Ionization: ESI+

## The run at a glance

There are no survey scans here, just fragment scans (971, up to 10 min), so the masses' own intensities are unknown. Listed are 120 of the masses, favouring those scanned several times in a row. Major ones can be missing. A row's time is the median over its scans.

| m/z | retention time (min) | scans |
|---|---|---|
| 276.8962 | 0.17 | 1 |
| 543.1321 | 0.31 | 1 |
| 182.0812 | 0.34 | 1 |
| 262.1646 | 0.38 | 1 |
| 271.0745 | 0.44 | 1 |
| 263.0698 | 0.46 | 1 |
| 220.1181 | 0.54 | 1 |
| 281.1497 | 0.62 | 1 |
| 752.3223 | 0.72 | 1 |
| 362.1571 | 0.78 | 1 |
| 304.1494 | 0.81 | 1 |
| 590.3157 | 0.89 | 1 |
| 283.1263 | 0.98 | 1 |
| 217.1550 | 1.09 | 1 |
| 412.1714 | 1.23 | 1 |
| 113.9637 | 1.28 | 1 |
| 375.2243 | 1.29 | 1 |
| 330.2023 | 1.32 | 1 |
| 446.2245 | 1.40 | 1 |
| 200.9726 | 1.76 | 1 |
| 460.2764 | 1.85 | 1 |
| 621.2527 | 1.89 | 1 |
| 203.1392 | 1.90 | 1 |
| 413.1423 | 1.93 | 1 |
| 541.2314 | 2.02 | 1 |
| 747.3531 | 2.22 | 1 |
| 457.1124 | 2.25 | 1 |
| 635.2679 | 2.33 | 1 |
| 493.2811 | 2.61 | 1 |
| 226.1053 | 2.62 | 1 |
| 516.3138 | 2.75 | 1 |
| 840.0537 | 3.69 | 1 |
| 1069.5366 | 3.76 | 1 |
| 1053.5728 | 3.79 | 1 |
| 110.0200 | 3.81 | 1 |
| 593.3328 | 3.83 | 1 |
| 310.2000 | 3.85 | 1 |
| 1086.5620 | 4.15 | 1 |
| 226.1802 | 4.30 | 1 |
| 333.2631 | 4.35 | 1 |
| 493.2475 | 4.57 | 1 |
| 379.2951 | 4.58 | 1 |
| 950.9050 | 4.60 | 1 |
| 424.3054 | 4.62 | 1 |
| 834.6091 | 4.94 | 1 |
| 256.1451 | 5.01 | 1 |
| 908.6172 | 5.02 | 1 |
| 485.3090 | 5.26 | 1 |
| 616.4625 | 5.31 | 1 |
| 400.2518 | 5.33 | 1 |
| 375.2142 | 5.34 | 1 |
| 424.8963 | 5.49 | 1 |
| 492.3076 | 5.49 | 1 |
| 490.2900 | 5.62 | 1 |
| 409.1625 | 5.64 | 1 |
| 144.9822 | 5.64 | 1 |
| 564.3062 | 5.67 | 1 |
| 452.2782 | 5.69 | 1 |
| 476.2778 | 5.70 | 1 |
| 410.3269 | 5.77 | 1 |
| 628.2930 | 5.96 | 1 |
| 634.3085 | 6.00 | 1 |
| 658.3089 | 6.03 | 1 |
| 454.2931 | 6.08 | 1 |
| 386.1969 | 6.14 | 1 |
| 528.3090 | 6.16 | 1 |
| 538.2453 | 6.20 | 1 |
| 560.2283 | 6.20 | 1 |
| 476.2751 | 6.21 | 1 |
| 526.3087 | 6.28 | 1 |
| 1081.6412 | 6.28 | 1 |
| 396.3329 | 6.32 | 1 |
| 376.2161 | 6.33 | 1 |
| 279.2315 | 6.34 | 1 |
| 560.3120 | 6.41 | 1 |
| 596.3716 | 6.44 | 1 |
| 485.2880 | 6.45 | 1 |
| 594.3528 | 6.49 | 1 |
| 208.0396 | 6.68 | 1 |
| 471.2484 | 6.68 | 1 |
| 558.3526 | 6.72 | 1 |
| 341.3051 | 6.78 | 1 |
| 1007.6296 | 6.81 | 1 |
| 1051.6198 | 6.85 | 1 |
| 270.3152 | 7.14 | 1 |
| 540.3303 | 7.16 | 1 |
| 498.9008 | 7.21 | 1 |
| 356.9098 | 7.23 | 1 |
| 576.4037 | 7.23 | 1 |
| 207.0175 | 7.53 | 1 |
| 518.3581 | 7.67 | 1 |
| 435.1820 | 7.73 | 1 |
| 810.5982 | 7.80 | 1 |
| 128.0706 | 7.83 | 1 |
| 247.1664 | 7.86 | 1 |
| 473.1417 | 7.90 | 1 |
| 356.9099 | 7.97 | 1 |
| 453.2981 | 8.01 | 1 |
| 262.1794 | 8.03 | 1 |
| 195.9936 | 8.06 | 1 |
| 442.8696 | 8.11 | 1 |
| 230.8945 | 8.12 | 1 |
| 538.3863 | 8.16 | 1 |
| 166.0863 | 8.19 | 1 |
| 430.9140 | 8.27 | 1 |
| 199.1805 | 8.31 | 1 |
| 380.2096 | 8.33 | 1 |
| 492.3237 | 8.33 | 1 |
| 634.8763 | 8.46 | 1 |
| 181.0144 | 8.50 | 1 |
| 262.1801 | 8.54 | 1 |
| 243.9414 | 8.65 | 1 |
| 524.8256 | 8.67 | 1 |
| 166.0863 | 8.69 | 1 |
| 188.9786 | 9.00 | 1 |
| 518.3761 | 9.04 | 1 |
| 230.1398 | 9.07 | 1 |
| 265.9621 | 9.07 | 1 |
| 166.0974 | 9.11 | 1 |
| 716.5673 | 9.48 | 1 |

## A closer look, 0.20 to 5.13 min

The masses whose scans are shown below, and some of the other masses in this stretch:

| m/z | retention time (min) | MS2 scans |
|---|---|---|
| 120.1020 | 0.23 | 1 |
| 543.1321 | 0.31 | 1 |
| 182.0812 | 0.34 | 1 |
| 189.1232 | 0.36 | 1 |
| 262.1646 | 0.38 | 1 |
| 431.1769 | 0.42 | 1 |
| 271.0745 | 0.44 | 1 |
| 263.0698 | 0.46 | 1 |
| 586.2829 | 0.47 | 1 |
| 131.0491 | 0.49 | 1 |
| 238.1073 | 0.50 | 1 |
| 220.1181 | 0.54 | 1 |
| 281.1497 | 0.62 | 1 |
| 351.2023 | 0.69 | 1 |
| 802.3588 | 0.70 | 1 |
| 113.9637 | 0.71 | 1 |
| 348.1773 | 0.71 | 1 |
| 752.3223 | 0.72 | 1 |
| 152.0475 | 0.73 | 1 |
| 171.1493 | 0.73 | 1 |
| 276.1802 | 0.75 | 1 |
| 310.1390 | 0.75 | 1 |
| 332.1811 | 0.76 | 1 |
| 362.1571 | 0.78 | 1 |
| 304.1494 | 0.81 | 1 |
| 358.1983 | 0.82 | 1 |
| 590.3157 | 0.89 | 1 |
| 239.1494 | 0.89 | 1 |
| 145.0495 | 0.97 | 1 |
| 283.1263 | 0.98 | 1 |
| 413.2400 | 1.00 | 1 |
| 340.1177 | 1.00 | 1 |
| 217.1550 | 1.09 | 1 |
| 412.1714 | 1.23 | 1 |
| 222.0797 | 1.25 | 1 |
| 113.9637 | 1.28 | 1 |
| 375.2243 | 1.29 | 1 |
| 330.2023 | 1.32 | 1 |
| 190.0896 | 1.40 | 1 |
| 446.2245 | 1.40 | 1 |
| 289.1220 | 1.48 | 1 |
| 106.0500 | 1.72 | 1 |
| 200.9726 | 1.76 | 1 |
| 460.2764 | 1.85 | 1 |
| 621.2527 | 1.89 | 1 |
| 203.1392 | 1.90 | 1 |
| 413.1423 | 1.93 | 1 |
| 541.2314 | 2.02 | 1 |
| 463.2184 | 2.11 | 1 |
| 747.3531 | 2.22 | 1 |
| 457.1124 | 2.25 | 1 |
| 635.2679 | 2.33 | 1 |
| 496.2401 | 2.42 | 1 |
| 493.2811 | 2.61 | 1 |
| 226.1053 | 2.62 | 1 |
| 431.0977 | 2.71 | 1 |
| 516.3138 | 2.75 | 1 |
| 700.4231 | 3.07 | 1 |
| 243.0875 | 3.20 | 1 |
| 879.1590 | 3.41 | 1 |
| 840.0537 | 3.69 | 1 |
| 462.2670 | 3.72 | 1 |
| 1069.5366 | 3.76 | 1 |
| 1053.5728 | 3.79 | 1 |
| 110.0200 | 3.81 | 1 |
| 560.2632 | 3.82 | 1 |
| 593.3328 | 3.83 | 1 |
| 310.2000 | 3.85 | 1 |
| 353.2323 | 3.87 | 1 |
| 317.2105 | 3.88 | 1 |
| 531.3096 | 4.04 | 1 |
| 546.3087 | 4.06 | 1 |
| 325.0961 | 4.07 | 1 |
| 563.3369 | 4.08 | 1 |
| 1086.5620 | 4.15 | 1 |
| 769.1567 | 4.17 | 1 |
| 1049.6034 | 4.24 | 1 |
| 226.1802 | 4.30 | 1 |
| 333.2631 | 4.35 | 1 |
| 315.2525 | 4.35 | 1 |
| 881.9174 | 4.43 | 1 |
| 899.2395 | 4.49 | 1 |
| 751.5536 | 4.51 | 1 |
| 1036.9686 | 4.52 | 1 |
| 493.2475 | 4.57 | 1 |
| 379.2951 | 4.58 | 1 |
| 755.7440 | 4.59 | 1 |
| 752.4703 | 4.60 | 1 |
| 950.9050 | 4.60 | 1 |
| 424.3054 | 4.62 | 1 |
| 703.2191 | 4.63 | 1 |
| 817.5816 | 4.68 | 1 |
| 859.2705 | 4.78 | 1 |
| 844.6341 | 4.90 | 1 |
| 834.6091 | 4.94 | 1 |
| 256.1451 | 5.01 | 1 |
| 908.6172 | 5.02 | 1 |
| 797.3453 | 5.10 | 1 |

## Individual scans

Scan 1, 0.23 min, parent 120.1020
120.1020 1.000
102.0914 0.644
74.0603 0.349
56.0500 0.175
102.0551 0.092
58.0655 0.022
The ion is C5H14NO2+.
Fragment ions: 120.1020: C5H14NO2+ (precursor); 102.0914: C5H12NO+; 74.0603: C3H8NO+; 56.0500: C3H6N+

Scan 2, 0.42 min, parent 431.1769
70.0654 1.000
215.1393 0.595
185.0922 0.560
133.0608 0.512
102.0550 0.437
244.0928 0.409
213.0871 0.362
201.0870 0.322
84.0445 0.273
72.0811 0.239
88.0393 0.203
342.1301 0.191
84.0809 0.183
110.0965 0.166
Likely formula C17H26N4O9 ([M+H]+, ion C17H27N4O9+).
Fragment ions: 342.1301: C14H20N3O7+; 244.0928: C9H14N3O5+; 215.1393: C10H19N2O3+; 213.0871: C9H13N2O4+; 201.0870: C8H13N2O4+; 185.0922: C8H13N2O3+; 133.0608: C4H9N2O3+; 110.0965: C7H12N+; 102.0550: C4H8NO2+; 88.0393: C3H6NO2+; 84.0809: C5H10N+; 84.0445: C4H6NO+; 72.0811: C4H10N+; 70.0654: C4H8N+
Candidates for C17H26N4O9 [M+H]+, with the chance of each: CC(NC(=O)C(CCC(=O)O)NC(=O)C1CCCN1C(=O)C(N)CC(=O)O)C(=O)O (in silico) (0.15); CC(NC(=O)C(CCC(=O)O)NC(=O)C(CC(=O)O)NC(=O)C1CCCN1)C(=O)O (in silico) (0.04); Cortagen, CC(N)C(=O)NC(CCC(=O)O)C(=O)NC(CC(=O)O)C(=O)N1CCCC1C(=O)O (0.04); something else (0.77)

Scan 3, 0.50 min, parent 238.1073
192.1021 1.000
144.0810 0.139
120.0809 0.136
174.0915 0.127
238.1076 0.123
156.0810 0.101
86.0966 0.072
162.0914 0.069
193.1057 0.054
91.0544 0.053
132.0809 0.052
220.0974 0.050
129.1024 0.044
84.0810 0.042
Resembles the [M+H]+ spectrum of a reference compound (O=C(O)C(Cc1ccccc1)NCC(O)CO, m/z 240.1230); the precursor differs by -H2. 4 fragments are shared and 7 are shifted. That gives C12H15NO4 ([M+H]+). The formula is firmer than the structure.
Fragment ions: 238.1076: C12H16NO4+ (precursor); 220.0974: C12H14NO3+; 192.1021: C11H14NO2+; 174.0915: C11H12NO+; 156.0810: C11H10N+; 144.0810: C10H10N+; 132.0809: C9H10N+; 120.0809: C8H10N+; 91.0544: C7H7+

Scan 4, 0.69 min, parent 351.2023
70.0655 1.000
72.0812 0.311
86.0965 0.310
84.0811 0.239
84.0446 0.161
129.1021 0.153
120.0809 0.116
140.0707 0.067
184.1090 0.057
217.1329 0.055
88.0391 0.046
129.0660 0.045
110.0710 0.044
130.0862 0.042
Best ion formula, uncertain: C17H27N4O4+. Another ion of the same compound would help confirm this.
Fragment ions: 217.1329: C13H17N2O+; 184.1090: C8H14N3O2+; 140.0707: C7H10NO2+; 130.0862: C6H12NO2+; 129.1021: C6H13N2O+; 129.0660: C5H9N2O2+; 120.0809: C8H10N+; 110.0710: C5H8N3+; 88.0391: C3H6NO2+; 86.0965: C5H12N+; 84.0811: C5H10N+; 84.0446: C4H6NO+; 72.0812: C4H10N+; 70.0655: C4H8N+

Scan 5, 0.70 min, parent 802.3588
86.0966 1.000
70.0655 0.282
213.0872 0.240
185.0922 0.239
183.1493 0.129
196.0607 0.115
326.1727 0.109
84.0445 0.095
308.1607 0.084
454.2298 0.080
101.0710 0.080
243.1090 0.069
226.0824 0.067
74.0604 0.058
Likely formula C32H51N9O15 ([M+H]+, ion C32H52N9O15+).
Fragment ions: 308.1607: C15H22N3O4+; 243.1090: C9H15N4O4+; 226.0824: C9H12N3O4+; 213.0872: C9H13N2O4+; 196.0607: C9H10NO4+; 185.0922: C8H13N2O3+; 183.1493: C10H19N2O+; 101.0710: C4H9N2O+; 86.0966: C5H12N+; 84.0445: C4H6NO+; 74.0604: C3H8NO+; 70.0655: C4H8N+
Candidates for C32H51N9O15 [M+H]+, with the chance of each: CCC(C)C(NC(=O)C1CCCN1C(=O)C(N)CC(=O)O)C(=O)NC(CCC(N)=O)C(=O)NC(CC(N)=O)C(=O)NC(C(=O)NC(CC(=O)O)C(=O)O)C(C)O (in silico) (0.17); something else (0.83)

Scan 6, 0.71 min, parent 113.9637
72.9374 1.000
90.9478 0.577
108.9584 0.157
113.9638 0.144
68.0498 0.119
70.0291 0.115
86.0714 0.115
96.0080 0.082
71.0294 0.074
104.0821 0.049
Reads as iron adduct ion (FeC2H4NO+).

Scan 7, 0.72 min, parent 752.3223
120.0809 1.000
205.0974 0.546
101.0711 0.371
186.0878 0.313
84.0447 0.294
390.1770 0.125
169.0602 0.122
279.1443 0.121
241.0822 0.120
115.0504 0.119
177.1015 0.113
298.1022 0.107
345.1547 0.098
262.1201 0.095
Best ion formula, uncertain: C31H46N9O13+.
Fragment ions: 298.1022: C10H14N6O5+•; 241.0822: C10H13N2O5+; 205.0974: C11H13N2O2+; 186.0878: C7H12N3O3+; 177.1015: C10H13N2O+; 169.0602: C7H9N2O3+; 120.0809: C8H10N+; 115.0504: C4H7N2O2+; 101.0711: C4H9N2O+; 84.0447: C4H6NO+

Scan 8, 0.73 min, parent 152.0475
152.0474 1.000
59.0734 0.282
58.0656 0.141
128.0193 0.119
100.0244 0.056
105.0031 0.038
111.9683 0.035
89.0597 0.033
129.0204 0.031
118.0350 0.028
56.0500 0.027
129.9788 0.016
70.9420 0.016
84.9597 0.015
Fragments with one fitting formula: 89.0597 C4H9O2+, 58.0656 C3H8N+, 56.0500 C3H6N+. Formula: undetermined. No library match.

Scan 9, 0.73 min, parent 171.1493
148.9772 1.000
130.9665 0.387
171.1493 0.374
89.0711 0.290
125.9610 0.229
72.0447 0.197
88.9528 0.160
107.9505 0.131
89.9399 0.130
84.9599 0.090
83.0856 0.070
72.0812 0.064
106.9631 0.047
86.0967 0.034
Best ion formula, uncertain: C9H19N2O+. Much of the strong signal is not assigned to this ion.

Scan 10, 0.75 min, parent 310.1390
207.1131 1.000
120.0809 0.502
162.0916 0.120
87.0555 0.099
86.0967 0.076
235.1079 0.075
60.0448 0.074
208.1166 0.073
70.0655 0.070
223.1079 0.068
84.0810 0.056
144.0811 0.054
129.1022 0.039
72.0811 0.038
[M+H]+ of C14H19N3O5; probably Ser-Phe-Gly, NC(CO)C(=O)NC(Cc1ccccc1)C(=O)NCC(=O)O or a near isomer.
Fragment ions: 235.1079: C12H15N2O3+; 223.1079: C11H15N2O3+; 207.1131: C11H15N2O2+; 162.0916: C10H12NO+; 144.0811: C10H10N+; 120.0809: C8H10N+; 87.0555: C3H7N2O+; 86.0967: C5H12N+; 84.0810: C5H10N+; 70.0655: C4H8N+; 60.0448: C2H6NO+

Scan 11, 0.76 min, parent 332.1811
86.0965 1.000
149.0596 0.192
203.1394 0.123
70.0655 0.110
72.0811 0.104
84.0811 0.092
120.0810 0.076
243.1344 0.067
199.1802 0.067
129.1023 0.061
Best ion formula, uncertain: C14H26N3O6+.
Fragment ions: 243.1344: C11H19N2O4+; 203.1394: C9H19N2O3+; 199.1802: C11H23N2O+; 149.0596: C9H9O2+; 129.1023: C6H13N2O+; 120.0810: C8H10N+; 86.0965: C5H12N+; 84.0811: C5H10N+; 72.0811: C4H10N+; 70.0655: C4H8N+

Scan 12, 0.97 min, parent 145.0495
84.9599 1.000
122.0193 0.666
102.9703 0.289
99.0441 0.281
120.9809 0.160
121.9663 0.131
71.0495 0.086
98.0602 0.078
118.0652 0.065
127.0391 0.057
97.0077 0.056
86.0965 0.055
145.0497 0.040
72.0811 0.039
Best ion formula, uncertain: C6H9O4+. This scan alone may not settle the call. Much of the strong signal is not assigned to this ion.

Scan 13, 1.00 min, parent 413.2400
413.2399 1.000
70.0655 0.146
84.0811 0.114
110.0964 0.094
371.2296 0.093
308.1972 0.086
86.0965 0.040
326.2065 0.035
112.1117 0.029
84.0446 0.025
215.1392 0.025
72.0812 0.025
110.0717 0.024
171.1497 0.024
Best ion formula, uncertain: C19H33N4O6+. Another ion of the same compound would help confirm this.
Fragment ions: 413.2399: C19H33N4O6+ (precursor); 371.2296: C17H31N4O5+; 326.2065: C16H28N3O4+; 308.1972: C16H26N3O3+; 215.1392: C10H19N2O3+; 171.1497: C9H19N2O+; 112.1117: C7H14N+; 110.0964: C7H12N+; 110.0717: C5H8N3+; 86.0965: C5H12N+; 84.0811: C5H10N+; 84.0446: C4H6NO+; 72.0812: C4H10N+; 70.0655: C4H8N+

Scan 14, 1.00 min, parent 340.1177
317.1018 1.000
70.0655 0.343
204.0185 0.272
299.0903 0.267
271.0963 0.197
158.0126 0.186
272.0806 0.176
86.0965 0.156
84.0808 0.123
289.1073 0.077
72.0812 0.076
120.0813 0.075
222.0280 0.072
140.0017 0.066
Fragments with one fitting formula: 120.0813 C8H10N+, 86.0965 C5H12N+, 84.0808 C5H10N+, 72.0812 C4H10N+, 70.0655 C4H8N+. Possible markers: 86.0965 (leucine or isoleucine immonium), 70.0655 (proline immonium). Formula: undetermined. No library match.

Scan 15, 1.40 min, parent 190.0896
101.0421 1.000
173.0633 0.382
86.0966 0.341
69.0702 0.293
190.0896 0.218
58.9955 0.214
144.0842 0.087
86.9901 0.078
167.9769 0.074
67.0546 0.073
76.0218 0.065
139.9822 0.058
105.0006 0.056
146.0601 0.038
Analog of S-allyl-L-cysteine (C=CCSCC(N)C(=O)O); mass difference +28.0313, +C2H4. 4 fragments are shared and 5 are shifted. Likely C8H15NO2S, observed as [M+H]+. Treat the relationship as a lead only.
Fragment ions: 190.0896: C8H16NO2S+ (precursor); 173.0633: C8H13O2S+; 144.0842: C7H14NS+; 101.0421: C5H9S+; 86.9901: C3H3OS+; 76.0218: C2H6NS+; 69.0702: C5H9+; 58.9955: C2H3S+

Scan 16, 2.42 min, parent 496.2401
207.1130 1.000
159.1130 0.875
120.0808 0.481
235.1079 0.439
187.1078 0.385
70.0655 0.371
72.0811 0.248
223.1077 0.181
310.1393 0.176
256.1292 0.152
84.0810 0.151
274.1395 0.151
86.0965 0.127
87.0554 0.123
Likely formula C22H33N5O8 ([M+H]+, ion C22H34N5O8+).
Fragment ions: 310.1393: C14H20N3O5+; 274.1395: C11H20N3O5+; 256.1292: C11H18N3O4+; 235.1079: C12H15N2O3+; 223.1077: C11H15N2O3+; 207.1130: C11H15N2O2+; 187.1078: C8H15N2O3+; 159.1130: C7H15N2O2+; 120.0808: C8H10N+; 87.0554: C3H7N2O+; 86.0965: C5H12N+; 84.0810: C5H10N+; 72.0811: C4H10N+; 70.0655: C4H8N+
Candidates for C22H33N5O8 [M+H]+, with the chance of each: CC(C)C(NC(=O)C(N)CO)C(=O)NC(CO)C(=O)NC(Cc1ccccc1)C(=O)NCC(=O)O (in silico) (0.22); something else (0.78)

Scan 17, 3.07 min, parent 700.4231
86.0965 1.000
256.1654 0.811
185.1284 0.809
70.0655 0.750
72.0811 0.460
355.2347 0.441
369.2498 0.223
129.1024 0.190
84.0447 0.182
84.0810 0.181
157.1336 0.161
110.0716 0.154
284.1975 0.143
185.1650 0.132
Likely formula C32H57N7O10 ([M+H]+, ion C32H58N7O10+).
Fragment ions: 355.2347: C17H31N4O4+; 284.1975: C14H26N3O3+; 256.1654: C12H22N3O3+; 185.1650: C10H21N2O+; 185.1284: C9H17N2O2+; 157.1336: C8H17N2O+; 129.1024: C6H13N2O+; 110.0716: C5H8N3+; 86.0965: C5H12N+; 84.0810: C5H10N+; 84.0447: C4H6NO+; 72.0811: C4H10N+; 70.0655: C4H8N+

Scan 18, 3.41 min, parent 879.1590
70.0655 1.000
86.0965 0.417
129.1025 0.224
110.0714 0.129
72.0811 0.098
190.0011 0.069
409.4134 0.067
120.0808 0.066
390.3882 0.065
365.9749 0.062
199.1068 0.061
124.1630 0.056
Fragments with one fitting formula: 129.1025 C6H13N2O+, 120.0808 C8H10N+, 110.0714 C5H8N3+, 86.0965 C5H12N+, 72.0811 C4H10N+, 70.0655 C4H8N+. Possible markers: 86.0965 (leucine or isoleucine immonium), 70.0655 (proline immonium). Formula: undetermined. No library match.

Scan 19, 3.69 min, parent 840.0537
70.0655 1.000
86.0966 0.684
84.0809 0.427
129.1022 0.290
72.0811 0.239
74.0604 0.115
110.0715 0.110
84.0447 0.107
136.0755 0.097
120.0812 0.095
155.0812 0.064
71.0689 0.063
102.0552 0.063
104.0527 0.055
Fragments with one fitting formula: 129.1022 C6H13N2O+, 120.0812 C8H10N+, 110.0715 C5H8N3+, 102.0552 C4H8NO2+, 86.0966 C5H12N+, 84.0809 C5H10N+, 84.0447 C4H6NO+, 74.0604 C3H8NO+, 72.0811 C4H10N+, 70.0655 C4H8N+. Possible markers: 86.0966 (leucine or isoleucine immonium), 84.0809 (lysine or pipecolate immonium), 70.0655 (proline immonium). Formula: undetermined. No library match.

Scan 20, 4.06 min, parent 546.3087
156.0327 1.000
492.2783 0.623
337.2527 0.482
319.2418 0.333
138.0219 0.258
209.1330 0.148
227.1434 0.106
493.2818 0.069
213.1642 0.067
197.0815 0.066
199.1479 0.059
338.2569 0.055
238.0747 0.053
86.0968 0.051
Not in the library, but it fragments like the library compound (CC(CCC(=O)NC(CS(=O)(=O)O)C(=O)O)C1CCC2C3C(O)CC4CC(O)CCC4(C)C3CC(O)C12C) offset by -13.9793 = +H2 -O. (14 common, 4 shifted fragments) Likely C27H47NO8S, observed as [M+H]+. Treat the relationship as a lead only.
Fragment ions: 492.2783: C27H42NO5S+; 337.2527: C24H33O+; 319.2418: C24H31+; 238.0747: C8H16NO5S+; 227.1434: C16H19O+; 213.1642: C16H21+; 209.1330: C16H17+; 199.1479: C15H19+; 156.0327: C3H10NO4S+

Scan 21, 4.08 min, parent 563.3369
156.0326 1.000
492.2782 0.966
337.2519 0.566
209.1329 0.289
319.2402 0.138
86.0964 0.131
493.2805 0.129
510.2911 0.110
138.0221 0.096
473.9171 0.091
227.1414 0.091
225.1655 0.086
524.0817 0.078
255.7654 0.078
Appears at about the same time as scan 20, and the two masses fit one molecule, C27H47NO8S, as [M+H]+ there and [M+NH4]+ here. Tentatively CC(CCC(=O)NC(CO)CS(=O)(=O)O)C1CCC2C3C(O)CC4CC(O)CCC4(C)C3CC(O)C12C (C27H47NO8S, [M+NH4]+).
Fragment ions: 492.2782: C27H42NO5S+; 156.0326: C3H10NO4S+; 138.0221: C3H8NO3S+; 86.0964: C5H12N+
Candidates for C27H47NO8S [M+NH4]+, with the chance of each: CC(CCC(=O)NC(CO)CS(=O)(=O)O)C1CCC2C3C(O)CC4CC(O)CCC4(C)C3CC(O)C12C (0.53); CC(CCC(=O)NCC(O)CS(=O)(=O)O)C1CCC2C3C(O)CC4CC(O)CCC4(C)C3CC(O)C12C (in silico) (0.06); something else (0.41)

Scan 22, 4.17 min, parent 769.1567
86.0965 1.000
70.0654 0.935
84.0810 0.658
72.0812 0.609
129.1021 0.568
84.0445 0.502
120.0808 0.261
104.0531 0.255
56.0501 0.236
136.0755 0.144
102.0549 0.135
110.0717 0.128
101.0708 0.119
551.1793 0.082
Fragments with one fitting formula: 136.0755 C8H10NO+, 129.1021 C6H13N2O+, 120.0808 C8H10N+, 110.0717 C5H8N3+, 102.0549 C4H8NO2+, 101.0708 C4H9N2O+, 86.0965 C5H12N+, 84.0810 C5H10N+, 84.0445 C4H6NO+, 72.0812 C4H10N+, 70.0654 C4H8N+, 56.0501 C3H6N+. Possible markers: 120.0808 (phenylalanine immonium), 86.0965 (leucine or isoleucine immonium), 84.0810 (lysine or pipecolate immonium). Formula: undetermined. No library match.

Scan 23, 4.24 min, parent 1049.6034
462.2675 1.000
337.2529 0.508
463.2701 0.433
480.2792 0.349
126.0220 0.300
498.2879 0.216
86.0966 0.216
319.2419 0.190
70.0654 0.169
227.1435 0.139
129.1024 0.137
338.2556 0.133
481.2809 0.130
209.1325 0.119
The ion is C52H93N2O15S2+. Another ion of the same compound would help confirm this.
Fragment ions: 462.2675: C26H40NO4S+; 227.1435: C16H19O+; 129.1024: C6H13N2O+; 126.0220: C2H8NO3S+; 86.0966: C5H12N+; 70.0654: C4H8N+

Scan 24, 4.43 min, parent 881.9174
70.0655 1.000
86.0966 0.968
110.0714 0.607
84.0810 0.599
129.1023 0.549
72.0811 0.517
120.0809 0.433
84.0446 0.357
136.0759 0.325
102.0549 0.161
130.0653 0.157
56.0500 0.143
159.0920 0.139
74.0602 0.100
Fragments with one fitting formula: 159.0920 C10H11N2+, 136.0759 C8H10NO+, 130.0653 C9H8N+, 129.1023 C6H13N2O+, 120.0809 C8H10N+, 110.0714 C5H8N3+, 102.0549 C4H8NO2+, 86.0966 C5H12N+, 84.0810 C5H10N+, 84.0446 C4H6NO+, 74.0602 C3H8NO+, 72.0811 C4H10N+, 70.0655 C4H8N+, 56.0500 C3H6N+. Possible markers: 136.0759 (tyrosine immonium), 130.0653 (indole methylene), 120.0809 (phenylalanine immonium). Formula: undetermined. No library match.

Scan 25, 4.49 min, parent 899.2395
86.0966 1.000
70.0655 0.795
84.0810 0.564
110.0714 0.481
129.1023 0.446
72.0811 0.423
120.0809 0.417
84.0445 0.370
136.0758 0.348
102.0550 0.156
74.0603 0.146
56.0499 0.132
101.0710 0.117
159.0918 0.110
Fragments with one fitting formula: 159.0918 C10H11N2+, 136.0758 C8H10NO+, 129.1023 C6H13N2O+, 120.0809 C8H10N+, 110.0714 C5H8N3+, 102.0550 C4H8NO2+, 101.0710 C4H9N2O+, 86.0966 C5H12N+, 84.0810 C5H10N+, 84.0445 C4H6NO+, 74.0603 C3H8NO+, 72.0811 C4H10N+, 70.0655 C4H8N+, 56.0499 C3H6N+. Possible markers: 136.0758 (tyrosine immonium), 120.0809 (phenylalanine immonium), 110.0714 (histidine immonium). Formula: undetermined. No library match.

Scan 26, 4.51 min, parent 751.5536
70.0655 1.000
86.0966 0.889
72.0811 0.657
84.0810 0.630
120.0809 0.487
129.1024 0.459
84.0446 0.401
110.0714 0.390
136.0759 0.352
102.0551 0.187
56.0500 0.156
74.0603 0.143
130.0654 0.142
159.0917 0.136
Fragments with one fitting formula: 159.0917 C10H11N2+, 136.0759 C8H10NO+, 130.0654 C9H8N+, 129.1024 C6H13N2O+, 120.0809 C8H10N+, 110.0714 C5H8N3+, 102.0551 C4H8NO2+, 86.0966 C5H12N+, 84.0810 C5H10N+, 84.0446 C4H6NO+, 74.0603 C3H8NO+, 72.0811 C4H10N+, 70.0655 C4H8N+, 56.0500 C3H6N+. Possible markers: 136.0759 (tyrosine immonium), 120.0809 (phenylalanine immonium), 110.0714 (histidine immonium). Formula: undetermined. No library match.

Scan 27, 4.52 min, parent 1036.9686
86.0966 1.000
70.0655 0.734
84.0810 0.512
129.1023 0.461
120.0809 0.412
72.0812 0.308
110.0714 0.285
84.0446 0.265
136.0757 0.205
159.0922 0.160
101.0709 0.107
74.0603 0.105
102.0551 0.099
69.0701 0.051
Fragments with one fitting formula: 159.0922 C10H11N2+, 136.0757 C8H10NO+, 129.1023 C6H13N2O+, 120.0809 C8H10N+, 110.0714 C5H8N3+, 102.0551 C4H8NO2+, 101.0709 C4H9N2O+, 86.0966 C5H12N+, 84.0810 C5H10N+, 84.0446 C4H6NO+, 74.0603 C3H8NO+, 72.0812 C4H10N+, 70.0655 C4H8N+, 69.0701 C5H9+. Possible markers: 159.0922 (tryptophan immonium), 136.0757 (tyrosine immonium), 120.0809 (phenylalanine immonium). Formula: undetermined. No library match.

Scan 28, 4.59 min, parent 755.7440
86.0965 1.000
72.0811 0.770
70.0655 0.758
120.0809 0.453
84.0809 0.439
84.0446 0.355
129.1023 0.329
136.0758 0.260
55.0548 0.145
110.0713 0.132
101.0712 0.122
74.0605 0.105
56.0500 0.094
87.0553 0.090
Fragments with one fitting formula: 136.0758 C8H10NO+, 129.1023 C6H13N2O+, 120.0809 C8H10N+, 110.0713 C5H8N3+, 101.0712 C4H9N2O+, 87.0553 C3H7N2O+, 86.0965 C5H12N+, 84.0809 C5H10N+, 84.0446 C4H6NO+, 74.0605 C3H8NO+, 72.0811 C4H10N+, 70.0655 C4H8N+, 56.0500 C3H6N+, 55.0548 C4H7+. Possible markers: 136.0758 (tyrosine immonium), 120.0809 (phenylalanine immonium), 86.0965 (leucine or isoleucine immonium). Formula: undetermined. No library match.

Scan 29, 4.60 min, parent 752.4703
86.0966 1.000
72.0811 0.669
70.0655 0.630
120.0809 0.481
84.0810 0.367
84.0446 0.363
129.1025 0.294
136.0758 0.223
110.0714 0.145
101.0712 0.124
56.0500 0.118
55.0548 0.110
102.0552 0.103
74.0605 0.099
Fragments with one fitting formula: 136.0758 C8H10NO+, 129.1025 C6H13N2O+, 120.0809 C8H10N+, 110.0714 C5H8N3+, 102.0552 C4H8NO2+, 101.0712 C4H9N2O+, 86.0966 C5H12N+, 84.0810 C5H10N+, 84.0446 C4H6NO+, 74.0605 C3H8NO+, 72.0811 C4H10N+, 70.0655 C4H8N+, 56.0500 C3H6N+, 55.0548 C4H7+. Possible markers: 136.0758 (tyrosine immonium), 120.0809 (phenylalanine immonium), 86.0966 (leucine or isoleucine immonium). Formula: undetermined. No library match.

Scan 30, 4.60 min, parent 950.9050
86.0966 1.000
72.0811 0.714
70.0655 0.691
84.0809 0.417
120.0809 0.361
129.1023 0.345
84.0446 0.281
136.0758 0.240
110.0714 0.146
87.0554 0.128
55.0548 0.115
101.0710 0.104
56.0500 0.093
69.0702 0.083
Fragments with one fitting formula: 136.0758 C8H10NO+, 129.1023 C6H13N2O+, 120.0809 C8H10N+, 110.0714 C5H8N3+, 101.0710 C4H9N2O+, 87.0554 C3H7N2O+, 86.0966 C5H12N+, 84.0809 C5H10N+, 84.0446 C4H6NO+, 72.0811 C4H10N+, 70.0655 C4H8N+, 69.0702 C5H9+, 56.0500 C3H6N+, 55.0548 C4H7+. Possible markers: 136.0758 (tyrosine immonium), 120.0809 (phenylalanine immonium), 86.0966 (leucine or isoleucine immonium). Formula: undetermined. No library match.

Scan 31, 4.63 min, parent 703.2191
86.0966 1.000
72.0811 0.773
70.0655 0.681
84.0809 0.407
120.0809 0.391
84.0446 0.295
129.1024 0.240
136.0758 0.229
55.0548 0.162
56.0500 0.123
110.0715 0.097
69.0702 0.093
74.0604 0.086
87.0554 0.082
Tentative formulas, best first: C29H39N2O18+ 0.54. Under C29H39N2O18+: assigned ions: 136.0758 C8H10NO+, 129.1024 C6H13N2O+, 120.0809 C8H10N+, 87.0554 C3H7N2O+, 86.0966 C5H12N+, 84.0809 C5H10N+, 84.0446 C4H6NO+, 74.0604 C3H8NO+, 72.0811 C4H10N+, 70.0655 C4H8N+, 69.0702 C5H9+, 56.0500 C3H6N+, 55.0548 C4H7+. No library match.

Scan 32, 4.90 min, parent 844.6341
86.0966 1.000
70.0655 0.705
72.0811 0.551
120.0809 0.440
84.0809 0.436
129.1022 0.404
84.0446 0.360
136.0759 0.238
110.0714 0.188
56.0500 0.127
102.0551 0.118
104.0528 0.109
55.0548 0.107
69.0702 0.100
Fragments with one fitting formula: 136.0759 C8H10NO+, 129.1022 C6H13N2O+, 120.0809 C8H10N+, 110.0714 C5H8N3+, 102.0551 C4H8NO2+, 86.0966 C5H12N+, 84.0809 C5H10N+, 84.0446 C4H6NO+, 72.0811 C4H10N+, 70.0655 C4H8N+, 69.0702 C5H9+, 56.0500 C3H6N+, 55.0548 C4H7+. Possible markers: 136.0759 (tyrosine immonium), 120.0809 (phenylalanine immonium), 110.0714 (histidine immonium). Formula: undetermined. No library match.

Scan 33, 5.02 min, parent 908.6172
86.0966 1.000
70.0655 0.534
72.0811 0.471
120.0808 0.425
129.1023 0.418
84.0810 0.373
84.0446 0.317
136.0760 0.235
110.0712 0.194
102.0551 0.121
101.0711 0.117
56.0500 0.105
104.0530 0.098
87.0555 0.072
Fragments with one fitting formula: 136.0760 C8H10NO+, 129.1023 C6H13N2O+, 120.0808 C8H10N+, 110.0712 C5H8N3+, 102.0551 C4H8NO2+, 101.0711 C4H9N2O+, 87.0555 C3H7N2O+, 86.0966 C5H12N+, 84.0810 C5H10N+, 84.0446 C4H6NO+, 72.0811 C4H10N+, 70.0655 C4H8N+, 56.0500 C3H6N+. Possible markers: 136.0760 (tyrosine immonium), 120.0808 (phenylalanine immonium), 110.0712 (histidine immonium). Formula: undetermined. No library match.

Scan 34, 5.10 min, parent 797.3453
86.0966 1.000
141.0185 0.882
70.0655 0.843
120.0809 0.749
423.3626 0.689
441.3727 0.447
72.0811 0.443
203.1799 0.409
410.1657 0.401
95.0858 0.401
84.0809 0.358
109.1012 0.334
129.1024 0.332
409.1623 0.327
Fragments with one fitting formula: 141.0185 C6H5O4+, 129.1024 C6H13N2O+, 120.0809 C8H10N+, 109.1012 C8H13+, 95.0858 C7H11+, 86.0966 C5H12N+, 84.0809 C5H10N+, 72.0811 C4H10N+, 70.0655 C4H8N+. Possible markers: 120.0809 (phenylalanine immonium), 86.0966 (leucine or isoleucine immonium), 84.0809 (lysine or pipecolate immonium). Formula: undetermined. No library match.

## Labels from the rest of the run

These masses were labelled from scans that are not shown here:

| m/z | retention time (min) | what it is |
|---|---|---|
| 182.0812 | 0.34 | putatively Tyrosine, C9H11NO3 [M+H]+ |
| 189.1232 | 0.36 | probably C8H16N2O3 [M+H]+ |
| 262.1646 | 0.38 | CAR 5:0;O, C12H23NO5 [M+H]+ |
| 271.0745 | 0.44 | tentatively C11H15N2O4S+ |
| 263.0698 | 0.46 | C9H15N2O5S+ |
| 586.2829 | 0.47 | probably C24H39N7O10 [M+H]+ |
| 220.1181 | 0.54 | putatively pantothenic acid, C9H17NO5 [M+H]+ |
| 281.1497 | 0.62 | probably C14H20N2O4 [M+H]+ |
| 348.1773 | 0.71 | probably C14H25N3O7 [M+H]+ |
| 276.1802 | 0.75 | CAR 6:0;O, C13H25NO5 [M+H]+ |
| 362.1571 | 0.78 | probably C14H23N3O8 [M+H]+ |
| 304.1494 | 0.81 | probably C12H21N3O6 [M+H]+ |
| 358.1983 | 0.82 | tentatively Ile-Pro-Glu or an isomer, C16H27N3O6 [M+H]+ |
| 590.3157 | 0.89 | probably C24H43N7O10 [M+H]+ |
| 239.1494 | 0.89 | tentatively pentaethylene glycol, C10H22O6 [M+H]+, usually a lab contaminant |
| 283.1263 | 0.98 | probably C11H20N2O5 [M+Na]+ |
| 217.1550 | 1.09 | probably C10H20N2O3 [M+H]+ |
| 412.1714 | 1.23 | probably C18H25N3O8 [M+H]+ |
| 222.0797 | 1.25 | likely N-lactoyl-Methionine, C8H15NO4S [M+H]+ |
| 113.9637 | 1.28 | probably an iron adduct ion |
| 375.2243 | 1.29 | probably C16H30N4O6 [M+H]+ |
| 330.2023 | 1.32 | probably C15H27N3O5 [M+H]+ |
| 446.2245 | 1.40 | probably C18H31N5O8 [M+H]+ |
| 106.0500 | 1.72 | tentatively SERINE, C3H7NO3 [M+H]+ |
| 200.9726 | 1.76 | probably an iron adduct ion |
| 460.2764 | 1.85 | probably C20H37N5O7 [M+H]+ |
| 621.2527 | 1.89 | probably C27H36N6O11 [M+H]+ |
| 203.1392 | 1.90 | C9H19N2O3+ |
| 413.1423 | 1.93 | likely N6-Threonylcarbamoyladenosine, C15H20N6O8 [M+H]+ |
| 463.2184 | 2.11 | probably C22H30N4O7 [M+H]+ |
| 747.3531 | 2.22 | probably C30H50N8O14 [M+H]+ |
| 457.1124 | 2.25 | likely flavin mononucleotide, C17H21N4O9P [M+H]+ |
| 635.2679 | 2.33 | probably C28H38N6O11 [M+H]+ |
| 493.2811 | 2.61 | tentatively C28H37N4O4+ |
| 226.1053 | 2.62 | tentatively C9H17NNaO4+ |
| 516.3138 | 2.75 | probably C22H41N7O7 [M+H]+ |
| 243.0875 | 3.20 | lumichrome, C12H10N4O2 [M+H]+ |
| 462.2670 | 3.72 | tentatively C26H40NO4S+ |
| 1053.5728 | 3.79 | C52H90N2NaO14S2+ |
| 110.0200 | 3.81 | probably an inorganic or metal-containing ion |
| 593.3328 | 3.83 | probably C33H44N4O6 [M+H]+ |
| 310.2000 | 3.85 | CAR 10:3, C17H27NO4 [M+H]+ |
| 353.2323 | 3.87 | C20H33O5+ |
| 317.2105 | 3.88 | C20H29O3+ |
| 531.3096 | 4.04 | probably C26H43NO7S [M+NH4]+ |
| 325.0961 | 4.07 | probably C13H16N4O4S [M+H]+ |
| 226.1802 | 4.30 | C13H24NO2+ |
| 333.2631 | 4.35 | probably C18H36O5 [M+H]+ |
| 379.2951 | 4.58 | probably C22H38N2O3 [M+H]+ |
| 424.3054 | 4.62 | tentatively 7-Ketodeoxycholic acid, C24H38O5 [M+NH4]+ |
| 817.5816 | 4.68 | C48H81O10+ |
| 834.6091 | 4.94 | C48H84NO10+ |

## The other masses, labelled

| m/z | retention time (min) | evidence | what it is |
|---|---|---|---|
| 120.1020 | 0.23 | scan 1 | C5H14NO2+ |
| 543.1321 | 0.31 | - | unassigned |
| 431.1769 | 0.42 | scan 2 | probably C17H26N4O9 [M+H]+ |
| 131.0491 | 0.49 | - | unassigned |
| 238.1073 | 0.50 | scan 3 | probably C12H15NO4 [M+H]+ |
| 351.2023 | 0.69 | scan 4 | tentatively C17H27N4O4+ |
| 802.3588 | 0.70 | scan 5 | probably C32H51N9O15 [M+H]+ |
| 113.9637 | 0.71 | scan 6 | probably an iron adduct ion |
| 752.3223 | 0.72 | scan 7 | tentatively C31H46N9O13+ |
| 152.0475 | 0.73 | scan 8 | unassigned |
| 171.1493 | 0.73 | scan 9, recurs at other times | tentatively C9H19N2O+ (the spectrum may be mixed) (perhaps background, or a peak's tail) |
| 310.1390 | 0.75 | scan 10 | likely Ser-Phe-Gly or an isomer, C14H19N3O5 [M+H]+ |
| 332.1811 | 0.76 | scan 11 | tentatively C14H26N3O6+ |
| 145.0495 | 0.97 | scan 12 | tentatively C6H9O4+ (the spectrum may be mixed) |
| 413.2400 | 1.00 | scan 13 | tentatively C19H33N4O6+ |
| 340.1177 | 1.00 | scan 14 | unassigned |
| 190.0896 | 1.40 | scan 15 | probably C8H15NO2S [M+H]+ |
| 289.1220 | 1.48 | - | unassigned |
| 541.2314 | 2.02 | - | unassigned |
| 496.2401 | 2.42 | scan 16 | probably C22H33N5O8 [M+H]+ |
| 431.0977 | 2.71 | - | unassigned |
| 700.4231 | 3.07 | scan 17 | probably C32H57N7O10 [M+H]+ |
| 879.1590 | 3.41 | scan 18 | unassigned |
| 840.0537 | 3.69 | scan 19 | unassigned |
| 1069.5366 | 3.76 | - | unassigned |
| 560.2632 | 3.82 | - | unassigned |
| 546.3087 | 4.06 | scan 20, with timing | probably [M+H]+ of the molecule that gives 563.3369 (C27H47NO8S) |
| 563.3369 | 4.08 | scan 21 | tentatively CC(CCC(=O)NC(CO)CS(=O)(=O)O)C1CCC2C3C(O)CC4CC(O)CCC4(C)C3CC(O)C12C, C27H47NO8S [M+NH4]+ |
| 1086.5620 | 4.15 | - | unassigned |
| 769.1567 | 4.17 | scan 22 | unassigned |
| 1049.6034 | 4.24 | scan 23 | probably C52H93N2O15S2+ |
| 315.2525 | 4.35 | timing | probably [M+H-H2O]+ of the molecule that gives 333.2631 (C18H36O5) |
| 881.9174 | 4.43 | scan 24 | unassigned |
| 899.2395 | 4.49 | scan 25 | unassigned |
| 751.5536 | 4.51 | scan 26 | unassigned |
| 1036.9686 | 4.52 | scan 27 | unassigned |
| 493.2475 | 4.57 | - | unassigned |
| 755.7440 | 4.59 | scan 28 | unassigned |
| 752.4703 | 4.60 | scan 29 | unassigned |
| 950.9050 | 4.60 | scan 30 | unassigned |
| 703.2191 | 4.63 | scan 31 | unassigned |
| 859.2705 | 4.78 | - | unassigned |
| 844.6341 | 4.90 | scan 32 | unassigned |
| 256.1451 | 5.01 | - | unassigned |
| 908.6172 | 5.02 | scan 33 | unassigned |
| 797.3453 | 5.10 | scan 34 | unassigned |

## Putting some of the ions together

- At 4.08 min, 2 masses probably come from one molecule, tentatively CC(CCC(=O)NC(CO)CS(=O)(=O)O)C1CCC2C3C(O)CC4CC(O)CCC4(C)C3CC(O)C12C (C27H47NO8S): 563.3369 [M+NH4]+ and 546.3087 [M+H]+.
- At 4.35 min, 2 masses probably come from one molecule, C18H36O5: 333.2631 [M+H]+ and 315.2525 [M+H-H2O]+.